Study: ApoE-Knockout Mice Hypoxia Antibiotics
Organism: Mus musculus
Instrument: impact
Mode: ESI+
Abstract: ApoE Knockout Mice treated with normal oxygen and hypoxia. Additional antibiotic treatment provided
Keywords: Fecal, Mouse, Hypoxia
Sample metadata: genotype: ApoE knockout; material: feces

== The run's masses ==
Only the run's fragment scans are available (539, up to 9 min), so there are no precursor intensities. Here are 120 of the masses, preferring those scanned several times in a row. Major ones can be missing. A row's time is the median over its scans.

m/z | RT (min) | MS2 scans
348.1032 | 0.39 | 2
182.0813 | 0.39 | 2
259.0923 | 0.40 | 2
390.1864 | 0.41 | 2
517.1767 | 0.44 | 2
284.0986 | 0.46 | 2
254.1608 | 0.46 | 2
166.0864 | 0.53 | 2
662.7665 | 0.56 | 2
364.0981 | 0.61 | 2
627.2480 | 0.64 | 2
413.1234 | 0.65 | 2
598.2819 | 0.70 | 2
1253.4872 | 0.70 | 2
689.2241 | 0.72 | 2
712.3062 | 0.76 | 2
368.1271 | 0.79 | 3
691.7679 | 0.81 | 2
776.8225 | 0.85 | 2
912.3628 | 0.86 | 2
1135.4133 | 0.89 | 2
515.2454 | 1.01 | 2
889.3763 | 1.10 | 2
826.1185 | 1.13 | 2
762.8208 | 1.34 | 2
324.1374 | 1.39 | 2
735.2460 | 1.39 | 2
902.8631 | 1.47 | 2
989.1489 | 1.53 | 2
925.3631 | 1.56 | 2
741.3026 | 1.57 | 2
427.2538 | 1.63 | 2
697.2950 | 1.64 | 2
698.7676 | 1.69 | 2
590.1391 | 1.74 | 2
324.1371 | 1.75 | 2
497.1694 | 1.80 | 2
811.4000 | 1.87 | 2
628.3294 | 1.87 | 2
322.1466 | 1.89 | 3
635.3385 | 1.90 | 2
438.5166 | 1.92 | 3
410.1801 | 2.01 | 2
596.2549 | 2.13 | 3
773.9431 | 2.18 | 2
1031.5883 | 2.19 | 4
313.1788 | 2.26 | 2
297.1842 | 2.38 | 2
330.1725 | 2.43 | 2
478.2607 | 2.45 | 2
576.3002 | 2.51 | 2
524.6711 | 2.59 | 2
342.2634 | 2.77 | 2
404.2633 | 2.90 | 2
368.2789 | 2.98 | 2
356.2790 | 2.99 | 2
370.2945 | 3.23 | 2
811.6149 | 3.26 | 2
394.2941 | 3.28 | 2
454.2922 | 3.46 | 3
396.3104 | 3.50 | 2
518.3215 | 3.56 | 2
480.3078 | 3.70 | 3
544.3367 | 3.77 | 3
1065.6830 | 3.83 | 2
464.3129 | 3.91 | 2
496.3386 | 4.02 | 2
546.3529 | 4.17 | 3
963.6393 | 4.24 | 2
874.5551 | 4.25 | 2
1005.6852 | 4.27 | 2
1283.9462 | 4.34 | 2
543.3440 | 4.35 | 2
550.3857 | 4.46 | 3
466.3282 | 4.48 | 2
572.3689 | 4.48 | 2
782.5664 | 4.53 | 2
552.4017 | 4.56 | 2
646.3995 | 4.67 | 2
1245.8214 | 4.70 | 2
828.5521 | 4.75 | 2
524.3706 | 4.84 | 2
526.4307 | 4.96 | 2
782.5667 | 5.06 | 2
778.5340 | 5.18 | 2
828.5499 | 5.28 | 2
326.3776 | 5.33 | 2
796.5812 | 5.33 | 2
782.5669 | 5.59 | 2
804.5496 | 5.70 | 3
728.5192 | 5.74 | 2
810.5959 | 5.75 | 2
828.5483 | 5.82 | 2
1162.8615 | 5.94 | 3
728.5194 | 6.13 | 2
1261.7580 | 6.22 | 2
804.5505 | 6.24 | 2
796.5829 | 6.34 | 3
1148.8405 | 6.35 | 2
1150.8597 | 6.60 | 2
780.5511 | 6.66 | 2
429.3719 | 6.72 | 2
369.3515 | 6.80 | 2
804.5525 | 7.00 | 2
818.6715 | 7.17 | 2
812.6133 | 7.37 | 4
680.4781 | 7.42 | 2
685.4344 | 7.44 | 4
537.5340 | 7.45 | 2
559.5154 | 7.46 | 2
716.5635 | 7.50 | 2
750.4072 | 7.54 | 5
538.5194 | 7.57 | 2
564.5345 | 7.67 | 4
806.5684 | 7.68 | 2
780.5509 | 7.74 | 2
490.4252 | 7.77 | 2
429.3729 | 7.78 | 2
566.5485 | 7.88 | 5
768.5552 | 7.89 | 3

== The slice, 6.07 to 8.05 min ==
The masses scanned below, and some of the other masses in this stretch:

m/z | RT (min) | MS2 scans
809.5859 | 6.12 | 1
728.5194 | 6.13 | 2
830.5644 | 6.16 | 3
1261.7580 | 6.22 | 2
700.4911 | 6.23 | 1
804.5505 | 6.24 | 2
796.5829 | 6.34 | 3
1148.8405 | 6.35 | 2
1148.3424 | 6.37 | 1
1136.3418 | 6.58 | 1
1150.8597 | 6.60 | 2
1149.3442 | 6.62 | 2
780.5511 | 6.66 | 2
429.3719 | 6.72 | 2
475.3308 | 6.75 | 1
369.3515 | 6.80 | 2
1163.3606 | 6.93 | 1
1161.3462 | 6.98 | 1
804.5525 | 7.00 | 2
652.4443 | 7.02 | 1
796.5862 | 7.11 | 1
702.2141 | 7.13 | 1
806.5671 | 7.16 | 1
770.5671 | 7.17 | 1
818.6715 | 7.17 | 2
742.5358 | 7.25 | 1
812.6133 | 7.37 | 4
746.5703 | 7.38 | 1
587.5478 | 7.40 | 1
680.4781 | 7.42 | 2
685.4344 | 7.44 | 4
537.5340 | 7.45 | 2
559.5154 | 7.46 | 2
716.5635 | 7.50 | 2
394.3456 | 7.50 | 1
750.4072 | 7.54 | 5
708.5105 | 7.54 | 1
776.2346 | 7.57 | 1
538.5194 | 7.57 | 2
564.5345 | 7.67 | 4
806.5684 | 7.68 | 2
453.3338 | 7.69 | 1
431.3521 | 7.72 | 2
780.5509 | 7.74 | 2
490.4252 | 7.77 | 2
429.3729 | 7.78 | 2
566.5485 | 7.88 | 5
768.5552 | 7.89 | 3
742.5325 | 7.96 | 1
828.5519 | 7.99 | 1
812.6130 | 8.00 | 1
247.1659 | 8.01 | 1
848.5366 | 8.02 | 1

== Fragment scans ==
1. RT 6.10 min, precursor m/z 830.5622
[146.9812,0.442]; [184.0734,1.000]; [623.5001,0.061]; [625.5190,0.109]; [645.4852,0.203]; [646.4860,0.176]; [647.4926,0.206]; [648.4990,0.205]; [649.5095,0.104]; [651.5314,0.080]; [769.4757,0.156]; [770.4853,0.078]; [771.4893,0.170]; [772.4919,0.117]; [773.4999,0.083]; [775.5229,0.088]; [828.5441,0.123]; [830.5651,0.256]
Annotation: Ion formula C46H82NNaO8P+; adduct and structure open. (p = 0.94).
Assigned peaks: 830.5651 C46H82NNaO8P+ (precursor); 772.4919 C42H72NNaO8P+ (loss of C4H10); 771.4893 C43H73NaO8P+ (loss of C3H9N); 146.9812 C2H5NaO4P+

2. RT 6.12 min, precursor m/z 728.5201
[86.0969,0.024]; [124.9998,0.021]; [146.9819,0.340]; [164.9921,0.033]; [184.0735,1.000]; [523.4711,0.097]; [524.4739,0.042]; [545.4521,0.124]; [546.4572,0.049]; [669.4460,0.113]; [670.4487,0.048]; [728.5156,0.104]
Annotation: Best ion formula, uncertain: C38H76NNaO8P+. (p = 0.87).
Assigned peaks: 728.5156 C38H76NNaO8P+ (precursor); 669.4460 C35H67NaO8P+ (loss of C3H9N); 146.9819 C2H5NaO4P+

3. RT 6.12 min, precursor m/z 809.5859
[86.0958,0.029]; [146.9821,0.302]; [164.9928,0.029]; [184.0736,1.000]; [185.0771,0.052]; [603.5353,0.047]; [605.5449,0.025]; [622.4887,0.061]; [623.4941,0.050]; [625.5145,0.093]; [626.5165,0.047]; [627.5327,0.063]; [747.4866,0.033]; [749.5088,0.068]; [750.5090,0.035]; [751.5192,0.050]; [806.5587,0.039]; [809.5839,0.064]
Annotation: Best ion formula, uncertain: C44H84NNaO8P+. What was isolated is the M+1 isotope of that ion. (p = 0.83)

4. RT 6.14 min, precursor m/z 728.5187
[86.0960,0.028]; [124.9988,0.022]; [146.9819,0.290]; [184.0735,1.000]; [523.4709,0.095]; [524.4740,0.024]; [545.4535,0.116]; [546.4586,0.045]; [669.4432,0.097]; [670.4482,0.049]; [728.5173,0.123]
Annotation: Best ion formula, uncertain: C38H76NNaO8P+. (p = 0.87).
Assigned peaks: 728.5173 C38H76NNaO8P+ (precursor); 669.4432 C35H67NaO8P+ (loss of C3H9N); 146.9819 C2H5NaO4P+

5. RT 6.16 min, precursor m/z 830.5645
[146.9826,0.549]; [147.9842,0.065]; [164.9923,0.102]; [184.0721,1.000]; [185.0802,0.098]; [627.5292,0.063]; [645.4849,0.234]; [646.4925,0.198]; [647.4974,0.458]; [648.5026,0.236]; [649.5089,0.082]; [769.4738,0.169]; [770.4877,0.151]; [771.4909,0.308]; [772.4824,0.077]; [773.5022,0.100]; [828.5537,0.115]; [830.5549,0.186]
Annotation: Tentatively the lipid PC 40:8 (C48H81NO8P, [M]+). (p = 0.59).
Assigned peaks: 771.4909 C45H72O8P+ (loss of C3H9N); 770.4877 C45H71O8P+•; 185.0802 C9H13O4+; 184.0721 C5H15NO4P+; 146.9826 C4H4O4P+

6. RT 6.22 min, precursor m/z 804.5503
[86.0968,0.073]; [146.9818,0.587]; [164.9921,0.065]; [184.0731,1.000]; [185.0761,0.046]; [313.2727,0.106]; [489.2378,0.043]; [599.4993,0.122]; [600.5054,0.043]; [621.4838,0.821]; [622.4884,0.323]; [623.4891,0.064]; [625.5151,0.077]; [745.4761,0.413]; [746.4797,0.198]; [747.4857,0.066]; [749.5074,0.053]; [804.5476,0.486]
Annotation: Ion formula C44H80NNaO8P+; adduct and structure open. (p = 0.98).
Assigned peaks: 804.5476 C44H80NNaO8P+ (precursor); 745.4761 C41H71NaO8P+ (loss of C3H9N); 489.2378 C25H39NaO6P+; 313.2727 C19H37O3+; 164.9921 C2H7NaO5P+; 146.9818 C2H5NaO4P+; 86.0968 C5H12N+

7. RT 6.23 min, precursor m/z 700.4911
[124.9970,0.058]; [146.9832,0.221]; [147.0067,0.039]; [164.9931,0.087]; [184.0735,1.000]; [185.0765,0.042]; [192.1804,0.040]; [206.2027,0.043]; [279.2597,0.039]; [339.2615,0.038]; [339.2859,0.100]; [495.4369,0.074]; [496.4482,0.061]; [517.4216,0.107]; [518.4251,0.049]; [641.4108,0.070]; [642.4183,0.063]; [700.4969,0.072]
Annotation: Lipid PC 30:3 (C38H70NO8P, [M+H]+); chains and positions are not fixed. (p = 0.90).
Assigned peaks: 700.4969 C38H71NO8P+ (precursor); 517.4216 C33H57O4+ (loss of C5H14NO4P); 496.4482 C34H58NO+; 495.4369 C31H59O4+; 339.2859 C21H39O3+; 184.0735 C5H15NO4P+; 164.9931 C4H6O5P+; 146.9832 C4H4O4P+

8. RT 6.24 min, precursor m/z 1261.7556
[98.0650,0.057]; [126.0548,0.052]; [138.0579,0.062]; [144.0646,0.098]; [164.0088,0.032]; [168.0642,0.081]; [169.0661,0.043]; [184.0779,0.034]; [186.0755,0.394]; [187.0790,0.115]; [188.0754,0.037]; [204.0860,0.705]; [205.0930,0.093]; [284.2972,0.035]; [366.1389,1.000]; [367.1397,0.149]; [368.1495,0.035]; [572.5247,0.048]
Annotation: Best ion formula, uncertain: C60H113N2O25+. This ion alone may not settle the call. (p = 0.61).
Assigned peaks: 366.1389 C14H24NO10+; 204.0860 C8H14NO5+; 186.0755 C8H12NO4+; 168.0642 C8H10NO3+; 144.0646 C6H10NO3+; 126.0548 C6H8NO2+

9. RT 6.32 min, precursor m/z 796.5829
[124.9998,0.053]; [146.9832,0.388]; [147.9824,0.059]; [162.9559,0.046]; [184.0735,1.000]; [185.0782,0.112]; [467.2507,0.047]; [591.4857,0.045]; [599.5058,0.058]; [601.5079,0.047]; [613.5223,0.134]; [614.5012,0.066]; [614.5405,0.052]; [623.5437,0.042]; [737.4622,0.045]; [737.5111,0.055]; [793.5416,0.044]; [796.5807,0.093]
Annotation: Likely formula C45H82NO8P ([M+H]+, ion C45H83NO8P+). (p = 0.95).
Assigned peaks: 796.5807 C45H83NO8P+ (precursor); 737.5111 C42H74O8P+ (loss of C3H9N); 184.0735 C5H15NO4P+; 146.9832 C4H4O4P+; 124.9998 C2H6O4P+

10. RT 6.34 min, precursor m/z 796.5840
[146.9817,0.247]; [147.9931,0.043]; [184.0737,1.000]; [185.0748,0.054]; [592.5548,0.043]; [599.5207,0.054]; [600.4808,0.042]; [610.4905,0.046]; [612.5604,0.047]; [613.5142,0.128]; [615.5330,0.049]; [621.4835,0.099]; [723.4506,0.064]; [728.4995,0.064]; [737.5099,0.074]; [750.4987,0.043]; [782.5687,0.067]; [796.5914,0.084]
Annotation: Likely formula C45H82NO8P ([M+H]+, ion C45H83NO8P+). (p = 0.97). Likely class: Glycerophospholipids.
Assigned peaks: 796.5914 C45H83NO8P+ (precursor); 782.5687 C44H81NO8P+ (loss of CH2); 737.5099 C42H74O8P+ (loss of C3H9N); 621.4835 C34H70O7P+ (loss of C11H13NO); 615.5330 C40H71O4+ (loss of C5H12NO4P); 613.5142 C40H69O4+ (loss of C5H14NO4P); 184.0737 C5H15NO4P+

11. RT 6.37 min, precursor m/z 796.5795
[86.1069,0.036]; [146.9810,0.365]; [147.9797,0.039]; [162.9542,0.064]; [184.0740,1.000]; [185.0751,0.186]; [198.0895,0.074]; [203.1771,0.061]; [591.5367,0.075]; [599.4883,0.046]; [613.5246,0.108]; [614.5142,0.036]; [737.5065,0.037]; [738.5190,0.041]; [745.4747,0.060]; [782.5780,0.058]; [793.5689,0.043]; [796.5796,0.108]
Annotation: Best ion formula, uncertain: C45H83NO8P+.

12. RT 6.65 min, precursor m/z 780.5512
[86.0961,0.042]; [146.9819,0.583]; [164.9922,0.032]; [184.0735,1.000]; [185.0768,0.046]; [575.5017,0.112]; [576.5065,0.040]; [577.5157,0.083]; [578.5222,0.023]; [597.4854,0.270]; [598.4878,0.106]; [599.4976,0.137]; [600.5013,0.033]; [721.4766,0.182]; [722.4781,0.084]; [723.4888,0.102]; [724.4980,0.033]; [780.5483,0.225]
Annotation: Best ion formula, uncertain: C42H80NNaO8P+. (p = 0.62). Likely class: Glycerophospholipids.
Assigned peaks: 780.5483 C42H80NNaO8P+ (precursor); 723.4888 C39H73NaO8P+ (loss of C3H7N); 721.4766 C39H71NaO8P+ (loss of C3H9N); 146.9819 C2H5NaO4P+; 86.0961 C5H12N+

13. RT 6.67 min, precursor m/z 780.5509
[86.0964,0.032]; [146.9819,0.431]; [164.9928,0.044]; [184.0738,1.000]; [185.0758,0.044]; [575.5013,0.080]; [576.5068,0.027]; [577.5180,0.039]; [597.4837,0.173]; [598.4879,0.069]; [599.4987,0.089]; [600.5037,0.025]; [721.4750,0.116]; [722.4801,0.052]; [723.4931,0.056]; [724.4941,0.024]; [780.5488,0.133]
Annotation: Best ion formula, uncertain: C42H80NNaO8P+. (p = 0.62).
Assigned peaks: 780.5488 C42H80NNaO8P+ (precursor); 723.4931 C39H73NaO8P+ (loss of C3H7N); 721.4750 C39H71NaO8P+ (loss of C3H9N); 164.9928 C2H7NaO5P+; 146.9819 C2H5NaO4P+

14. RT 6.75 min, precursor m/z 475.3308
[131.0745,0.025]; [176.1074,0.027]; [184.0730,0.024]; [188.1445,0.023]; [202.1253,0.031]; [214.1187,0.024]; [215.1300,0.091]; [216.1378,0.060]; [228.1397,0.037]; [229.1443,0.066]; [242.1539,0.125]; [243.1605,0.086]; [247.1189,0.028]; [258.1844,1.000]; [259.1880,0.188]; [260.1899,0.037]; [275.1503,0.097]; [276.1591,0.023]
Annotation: Best ion formula, uncertain: C31H43N2O2+. This scan alone may not settle the call. (p = 0.71).
Assigned peaks: 258.1844 C17H24NO+; 242.1539 C16H20NO+; 216.1378 C14H18NO+

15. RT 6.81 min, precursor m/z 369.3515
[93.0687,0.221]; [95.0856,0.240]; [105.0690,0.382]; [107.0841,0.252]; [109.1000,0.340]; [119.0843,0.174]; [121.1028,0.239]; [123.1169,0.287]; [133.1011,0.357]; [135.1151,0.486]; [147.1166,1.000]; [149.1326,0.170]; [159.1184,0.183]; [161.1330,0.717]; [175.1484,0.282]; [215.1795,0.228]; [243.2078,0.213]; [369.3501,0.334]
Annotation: Likely formula C27H48O2 ([M+H-2H2O]+, ion C27H45+). (p = 0.83).
Assigned peaks: 369.3501 C27H45+ (precursor); 215.1795 C16H23+ (loss of C11H22); 175.1484 C13H19+ (loss of C14H26); 161.1330 C12H17+; 149.1326 C11H17+; 147.1166 C11H15+; 133.1011 C10H13+; 123.1169 C9H15+; 119.0843 C9H11+; 109.1000 C8H13+; 107.0841 C8H11+; 105.0690 C8H9+; 95.0856 C7H11+; 93.0687 C7H9+
Candidates for C27H48O2 [M+H-2H2O]+, with the chance of each: 5-beta-cholestan-3-beta,6-beta-diol, CC(C)CCCC(C)C1CCC2C3CC(O)C4CC(O)CCC4(C)C3CCC12C, p=0.13; CC(C)CCCC(C)C1CCC2C3CCC4CC(O)CC(O)C4(C)C3CCC12C, p=0.06; 5beta-cholestane-3alpha,7alpha-diol, CC(C)CCCC(C)C1CCC2C3C(O)CC4CC(O)CCC4(C)C3CCC12C, p=0.05; 5alpha-Hydroxycholesterol, CC(C)CCCC(C)C1CCC2C3CCC4(O)CC(O)CCC4(C)C3CCC12C, p=0.05; other, p=0.71

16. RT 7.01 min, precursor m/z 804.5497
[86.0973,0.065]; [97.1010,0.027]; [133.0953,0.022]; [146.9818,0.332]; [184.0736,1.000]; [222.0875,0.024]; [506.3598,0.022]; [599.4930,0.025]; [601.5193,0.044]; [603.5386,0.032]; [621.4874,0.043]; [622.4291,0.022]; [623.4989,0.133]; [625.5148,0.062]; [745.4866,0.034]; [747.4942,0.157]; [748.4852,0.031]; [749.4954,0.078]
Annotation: Probably PC 38:7, C46H78NO8P, as [M+H]+. This scan alone may not settle the call. (p = 0.81).
Assigned peaks: 747.4942 C43H72O8P+ (loss of C3H7N); 601.5193 C39H69O4+; 184.0736 C5H15NO4P+; 86.0973 C5H12N+

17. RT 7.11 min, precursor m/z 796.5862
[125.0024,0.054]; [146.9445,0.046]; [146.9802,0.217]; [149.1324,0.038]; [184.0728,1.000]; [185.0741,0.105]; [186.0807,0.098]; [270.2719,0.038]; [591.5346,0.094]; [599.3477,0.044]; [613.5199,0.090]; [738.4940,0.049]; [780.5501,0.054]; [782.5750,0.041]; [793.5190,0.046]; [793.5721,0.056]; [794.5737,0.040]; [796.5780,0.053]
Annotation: Likely formula C45H82NO8P ([M+H]+, ion C45H83NO8P+). (p = 0.91).
Assigned peaks: 780.5501 C44H79NO8P+ (loss of CH4); 591.5346 C38H71O4+; 184.0728 C5H15NO4P+

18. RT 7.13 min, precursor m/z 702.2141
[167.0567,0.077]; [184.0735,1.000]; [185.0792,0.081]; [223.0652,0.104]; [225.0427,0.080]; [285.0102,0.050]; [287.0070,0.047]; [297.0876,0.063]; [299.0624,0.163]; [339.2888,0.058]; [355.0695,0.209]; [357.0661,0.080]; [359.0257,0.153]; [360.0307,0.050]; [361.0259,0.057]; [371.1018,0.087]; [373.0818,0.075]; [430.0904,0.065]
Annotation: Reads as siloxane background ion. (p = 0.95)

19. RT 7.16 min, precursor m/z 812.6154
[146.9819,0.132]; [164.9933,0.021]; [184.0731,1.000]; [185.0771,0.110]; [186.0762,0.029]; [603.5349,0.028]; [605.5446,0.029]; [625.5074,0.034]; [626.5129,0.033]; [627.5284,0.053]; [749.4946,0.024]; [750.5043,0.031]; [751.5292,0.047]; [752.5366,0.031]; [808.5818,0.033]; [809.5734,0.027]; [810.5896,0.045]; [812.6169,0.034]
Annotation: Likely formula C46H86NO8P ([M+H]+, ion C46H87NO8P+). (p = 0.94). Likely class: Glycerophospholipids.
Assigned peaks: 812.6169 C46H87NO8P+ (precursor); 627.5284 C41H71O4+; 184.0731 C5H15NO4P+

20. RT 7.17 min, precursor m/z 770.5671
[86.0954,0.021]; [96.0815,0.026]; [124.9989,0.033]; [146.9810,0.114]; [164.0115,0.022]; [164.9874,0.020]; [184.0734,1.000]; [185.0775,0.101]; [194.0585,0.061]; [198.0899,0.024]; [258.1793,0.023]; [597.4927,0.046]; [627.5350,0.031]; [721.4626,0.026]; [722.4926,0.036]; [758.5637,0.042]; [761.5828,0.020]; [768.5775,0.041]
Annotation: Likely formula C43H80NO8P ([M+H]+, ion C43H81NO8P+). (p = 0.84).
Assigned peaks: 184.0734 C5H15NO4P+

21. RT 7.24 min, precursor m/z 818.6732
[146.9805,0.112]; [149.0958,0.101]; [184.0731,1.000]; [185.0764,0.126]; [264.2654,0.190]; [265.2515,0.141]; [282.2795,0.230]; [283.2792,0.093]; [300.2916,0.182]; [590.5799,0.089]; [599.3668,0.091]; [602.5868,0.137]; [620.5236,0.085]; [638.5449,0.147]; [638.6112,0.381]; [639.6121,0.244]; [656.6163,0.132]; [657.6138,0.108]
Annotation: Precursor loses C6H10O5 to 656.6163, C6H12O6 to 638.6112.

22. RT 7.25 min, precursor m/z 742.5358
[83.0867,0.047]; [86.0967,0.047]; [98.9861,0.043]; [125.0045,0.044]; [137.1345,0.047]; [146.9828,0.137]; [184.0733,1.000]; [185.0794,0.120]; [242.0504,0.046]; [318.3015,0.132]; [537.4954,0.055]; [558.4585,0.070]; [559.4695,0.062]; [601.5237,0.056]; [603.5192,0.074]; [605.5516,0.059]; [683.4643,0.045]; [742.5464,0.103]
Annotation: Best ion formula, uncertain: C41H77NO8P+. (p = 0.89).
Assigned peaks: 683.4643 C38H68O8P+ (loss of C3H9N); 605.5516 C39H73O4+ (loss of C2H4NO4P); 559.4695 C36H63O4+ (loss of C5H14NO4P); 318.3015 C18H40NO3+; 184.0733 C5H15NO4P+; 146.9828 C4H4O4P+; 86.0967 C5H12N+

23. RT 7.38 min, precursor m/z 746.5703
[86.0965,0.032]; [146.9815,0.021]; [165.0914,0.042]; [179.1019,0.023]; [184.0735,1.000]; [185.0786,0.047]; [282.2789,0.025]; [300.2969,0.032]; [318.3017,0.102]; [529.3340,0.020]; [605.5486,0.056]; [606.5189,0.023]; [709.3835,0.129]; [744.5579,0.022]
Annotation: Ion formula C41H81NO8P+; adduct and structure open. (p = 0.98).
Assigned peaks: 605.5486 C39H73O4+ (loss of C2H8NO4P); 318.3017 C18H40NO3+; 184.0735 C5H15NO4P+; 165.0914 C10H13O2+

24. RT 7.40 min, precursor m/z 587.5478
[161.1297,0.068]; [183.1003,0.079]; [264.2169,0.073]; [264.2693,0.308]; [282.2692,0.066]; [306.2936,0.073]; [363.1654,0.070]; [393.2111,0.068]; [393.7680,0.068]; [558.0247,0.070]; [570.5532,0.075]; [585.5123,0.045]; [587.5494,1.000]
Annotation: Best ion formula, uncertain: C36H72N2NaO2+. This ion alone may not settle the call.

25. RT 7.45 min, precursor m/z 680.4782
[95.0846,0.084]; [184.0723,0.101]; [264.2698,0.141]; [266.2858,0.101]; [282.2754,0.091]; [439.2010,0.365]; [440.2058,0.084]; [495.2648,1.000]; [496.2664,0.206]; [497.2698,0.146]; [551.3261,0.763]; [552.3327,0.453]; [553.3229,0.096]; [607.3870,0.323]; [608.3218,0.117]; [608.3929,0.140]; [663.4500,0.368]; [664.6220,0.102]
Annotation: [M+NH4]+ of C42H63O4P, probably Tris(2,4-di-tert-butylphenyl)phosphate, CC(C)(C)c1ccc(OP(=O)(Oc2ccc(C(C)(C)C)cc2C(C)(C)C)Oc2ccc(C(C)(C)C)cc2C(C)(C)C)c(C(C)(C)C)c1. (p = 0.75).
Assigned peaks: 663.4500 C42H64O4P+ (loss of NH3); 607.3870 C38H56O4P+ (loss of C4H11N); 552.3327 C34H49O4P+•; 551.3261 C34H48O4P+ (loss of C8H19N); 495.2648 C30H40O4P+ (loss of C12H27N); 439.2010 C26H32O4P+; 264.2698 C18H34N+; 184.0723 C5H15NO4P+; 95.0846 C7H11+
Candidates for C42H63O4P [M+NH4]+, with the chance of each: Tris(2,4-di-tert-butylphenyl)phosphate, CC(C)(C)c1ccc(OP(=O)(Oc2ccc(C(C)(C)C)cc2C(C)(C)C)Oc2ccc(C(C)(C)C)cc2C(C)(C)C)c(C(C)(C)C)c1, p=0.75; other, p=0.25

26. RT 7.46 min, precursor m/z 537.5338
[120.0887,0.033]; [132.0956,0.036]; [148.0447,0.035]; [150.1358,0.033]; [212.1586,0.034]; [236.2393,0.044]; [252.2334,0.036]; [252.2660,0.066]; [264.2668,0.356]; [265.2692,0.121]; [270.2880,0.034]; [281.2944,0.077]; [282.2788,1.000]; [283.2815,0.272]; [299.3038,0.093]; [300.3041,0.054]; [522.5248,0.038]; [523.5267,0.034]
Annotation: Best ion formula, uncertain: C34H69N2O2+. (p = 0.63).
Assigned peaks: 299.3038 C18H39N2O+; 282.2788 C18H36NO+; 281.2944 C18H37N2+; 264.2668 C18H34N+; 252.2660 C17H34N+
Candidates for C34H68N2O2 [M+H]+, with the chance of each: N-[2-(hexadecanoylamino)ethyl]hexadecanamide, CCCCCCCCCCCCCCCC(=O)NCCNC(=O)CCCCCCCCCCCCCCC, p=0.33; N-(2-aminoethyl)-N-hexadecanoylhexadecanamide, CCCCCCCCCCCCCCCC(=O)N(CCN)C(=O)CCCCCCCCCCCCCCC, p=0.04; other, p=0.63

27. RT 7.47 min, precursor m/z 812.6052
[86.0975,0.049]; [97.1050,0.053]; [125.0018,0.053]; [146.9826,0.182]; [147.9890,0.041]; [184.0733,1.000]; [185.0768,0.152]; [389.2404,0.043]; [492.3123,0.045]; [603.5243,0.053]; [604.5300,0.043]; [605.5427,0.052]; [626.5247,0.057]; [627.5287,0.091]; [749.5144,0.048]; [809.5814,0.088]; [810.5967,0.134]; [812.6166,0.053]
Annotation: Tentatively the lipid PC 38:4 (C46H84NO8P, [M+H]+). What was isolated is the M+2 isotope of that ion. (p = 0.61)

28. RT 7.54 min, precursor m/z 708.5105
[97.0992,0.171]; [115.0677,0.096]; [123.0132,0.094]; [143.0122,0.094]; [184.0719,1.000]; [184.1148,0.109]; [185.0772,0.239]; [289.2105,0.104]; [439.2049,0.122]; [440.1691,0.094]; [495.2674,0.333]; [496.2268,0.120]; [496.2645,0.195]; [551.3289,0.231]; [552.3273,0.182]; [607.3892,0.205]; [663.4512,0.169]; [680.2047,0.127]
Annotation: Best ion formula, uncertain: C37H75NO9P+. This scan alone may not settle the call. (p = 0.56).
Assigned peaks: 552.3273 C26H51NO9P+ (loss of C11H24); 551.3289 C27H52O9P+ (loss of C10H23N); 496.2645 C22H43NO9P+; 495.2674 C23H44O9P+; 439.2049 C19H36O9P+; 184.0719 C5H15NO4P+

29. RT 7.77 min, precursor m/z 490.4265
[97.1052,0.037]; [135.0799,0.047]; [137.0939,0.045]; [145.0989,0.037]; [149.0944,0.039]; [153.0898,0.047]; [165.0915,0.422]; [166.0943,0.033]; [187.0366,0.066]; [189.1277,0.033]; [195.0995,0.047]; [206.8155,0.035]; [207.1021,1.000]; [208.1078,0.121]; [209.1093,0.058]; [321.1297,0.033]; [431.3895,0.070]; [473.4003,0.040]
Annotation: Level 3: C31H52O3 | [M+NH4]+ | alpha-TOCHOPHERYL ACETATE or isomer | CC(=O)Oc1c(C)c(C)c2c(c1C)CCC(C)(CCCC(C)CCCC(C)CCCC(C)C)O2 The spectrum does not place double bonds or branches.
Assigned peaks: 431.3895 C29H51O2+ (loss of C2H5NO); 207.1021 C12H15O3+; 189.1277 C13H17O+; 165.0915 C10H13O2+; 153.0898 C9H13O2+; 135.0799 C9H11O+

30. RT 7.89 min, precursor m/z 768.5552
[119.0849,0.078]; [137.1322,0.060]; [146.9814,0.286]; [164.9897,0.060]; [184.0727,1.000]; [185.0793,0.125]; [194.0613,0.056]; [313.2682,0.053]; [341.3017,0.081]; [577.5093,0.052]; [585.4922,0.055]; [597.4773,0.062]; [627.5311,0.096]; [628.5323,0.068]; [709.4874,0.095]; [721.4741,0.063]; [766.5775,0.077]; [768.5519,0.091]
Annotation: Ion formula C43H79NO8P+; adduct and structure open. (p = 0.97).
Assigned peaks: 768.5519 C43H79NO8P+ (precursor); 627.5311 C41H71O4+ (loss of C2H8NO4P); 341.3017 C21H41O3+; 185.0793 C9H13O4+; 184.0727 C5H15NO4P+; 137.1322 C10H17+; 119.0849 C9H11+

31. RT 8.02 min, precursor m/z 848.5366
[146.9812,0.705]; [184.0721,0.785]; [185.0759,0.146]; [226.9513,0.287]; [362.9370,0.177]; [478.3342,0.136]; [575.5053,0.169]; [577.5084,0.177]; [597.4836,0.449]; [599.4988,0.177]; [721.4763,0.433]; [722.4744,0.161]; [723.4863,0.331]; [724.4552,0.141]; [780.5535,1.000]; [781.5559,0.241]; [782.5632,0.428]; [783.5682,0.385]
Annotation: Best ion formula, uncertain: C45H80NNaO10P+. This ion alone may not settle the call. (p = 0.59).
Assigned peaks: 146.9812 C2H5NaO4P+

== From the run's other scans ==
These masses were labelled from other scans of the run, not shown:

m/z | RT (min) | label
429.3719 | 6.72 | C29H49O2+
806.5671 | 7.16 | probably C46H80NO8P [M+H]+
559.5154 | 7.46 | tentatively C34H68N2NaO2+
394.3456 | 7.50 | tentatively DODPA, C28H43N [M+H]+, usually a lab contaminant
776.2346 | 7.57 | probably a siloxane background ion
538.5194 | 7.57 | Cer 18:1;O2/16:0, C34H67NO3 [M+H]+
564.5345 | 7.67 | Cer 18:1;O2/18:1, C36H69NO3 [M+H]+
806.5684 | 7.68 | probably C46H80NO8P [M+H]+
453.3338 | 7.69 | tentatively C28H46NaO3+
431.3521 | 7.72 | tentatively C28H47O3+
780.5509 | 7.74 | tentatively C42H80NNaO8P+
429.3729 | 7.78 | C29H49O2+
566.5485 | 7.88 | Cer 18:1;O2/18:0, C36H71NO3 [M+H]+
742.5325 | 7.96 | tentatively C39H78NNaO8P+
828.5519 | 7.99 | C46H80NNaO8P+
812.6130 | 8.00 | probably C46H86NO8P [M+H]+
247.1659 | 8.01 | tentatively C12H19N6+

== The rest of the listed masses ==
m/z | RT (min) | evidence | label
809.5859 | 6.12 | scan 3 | perhaps an isotope peak of C44H84NNaO8P+
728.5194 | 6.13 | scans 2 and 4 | tentatively C38H76NNaO8P+
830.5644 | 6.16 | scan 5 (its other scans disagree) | tentatively PC 40:8, C48H81NO8P [M]+
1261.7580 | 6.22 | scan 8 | tentatively C60H113N2O25+
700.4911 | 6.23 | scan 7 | PC 30:3, C38H70NO8P [M+H]+
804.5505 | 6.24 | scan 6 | C44H80NNaO8P+
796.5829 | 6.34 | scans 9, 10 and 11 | probably C45H82NO8P [M+H]+
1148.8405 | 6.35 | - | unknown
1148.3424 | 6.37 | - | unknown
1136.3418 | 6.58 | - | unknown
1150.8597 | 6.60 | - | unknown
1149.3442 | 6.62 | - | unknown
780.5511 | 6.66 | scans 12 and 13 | tentatively C42H80NNaO8P+
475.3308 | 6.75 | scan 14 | tentatively C31H43N2O2+
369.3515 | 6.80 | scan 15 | probably C27H48O2 [M+H-2H2O]+
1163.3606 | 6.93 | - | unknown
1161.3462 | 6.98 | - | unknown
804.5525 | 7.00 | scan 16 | likely PC 38:7, C46H78NO8P [M+H]+
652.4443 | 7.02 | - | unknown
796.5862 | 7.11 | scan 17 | probably C45H82NO8P [M+H]+
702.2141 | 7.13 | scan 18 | probably a siloxane background ion
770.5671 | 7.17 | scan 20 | probably C43H80NO8P [M+H]+
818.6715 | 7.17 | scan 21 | unknown
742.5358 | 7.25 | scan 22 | tentatively C41H77NO8P+
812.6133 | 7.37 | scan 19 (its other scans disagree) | probably C46H86NO8P [M+H]+
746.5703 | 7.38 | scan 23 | C41H81NO8P+
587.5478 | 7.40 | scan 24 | tentatively C36H72N2NaO2+
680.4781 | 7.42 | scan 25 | likely Tris(2,4-di-tert-butylphenyl)phosphate, C42H63O4P [M+NH4]+, usually a lab contaminant
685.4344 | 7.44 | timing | probably [M+Na]+ of the molecule that gives 680.4781 (likely Tris(2,4-di-tert-butylphenyl)phosphate), usually a lab contaminant
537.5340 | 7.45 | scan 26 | tentatively C34H69N2O2+
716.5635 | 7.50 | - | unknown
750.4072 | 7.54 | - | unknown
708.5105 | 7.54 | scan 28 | tentatively C37H75NO9P+
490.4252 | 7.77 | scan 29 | tentatively alpha-TOCHOPHERYL ACETATE or an isomer, C31H52O3 [M+NH4]+
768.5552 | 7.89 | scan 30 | C43H79NO8P+
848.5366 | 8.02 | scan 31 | tentatively C45H80NNaO10P+

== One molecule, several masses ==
- At 7.42 min, 2 masses probably come from one molecule, likely Tris(2,4-di-tert-butylphenyl)phosphate (C42H63O4P), usually a lab contaminant: 680.4781 [M+NH4]+ and 685.4344 [M+Na]+.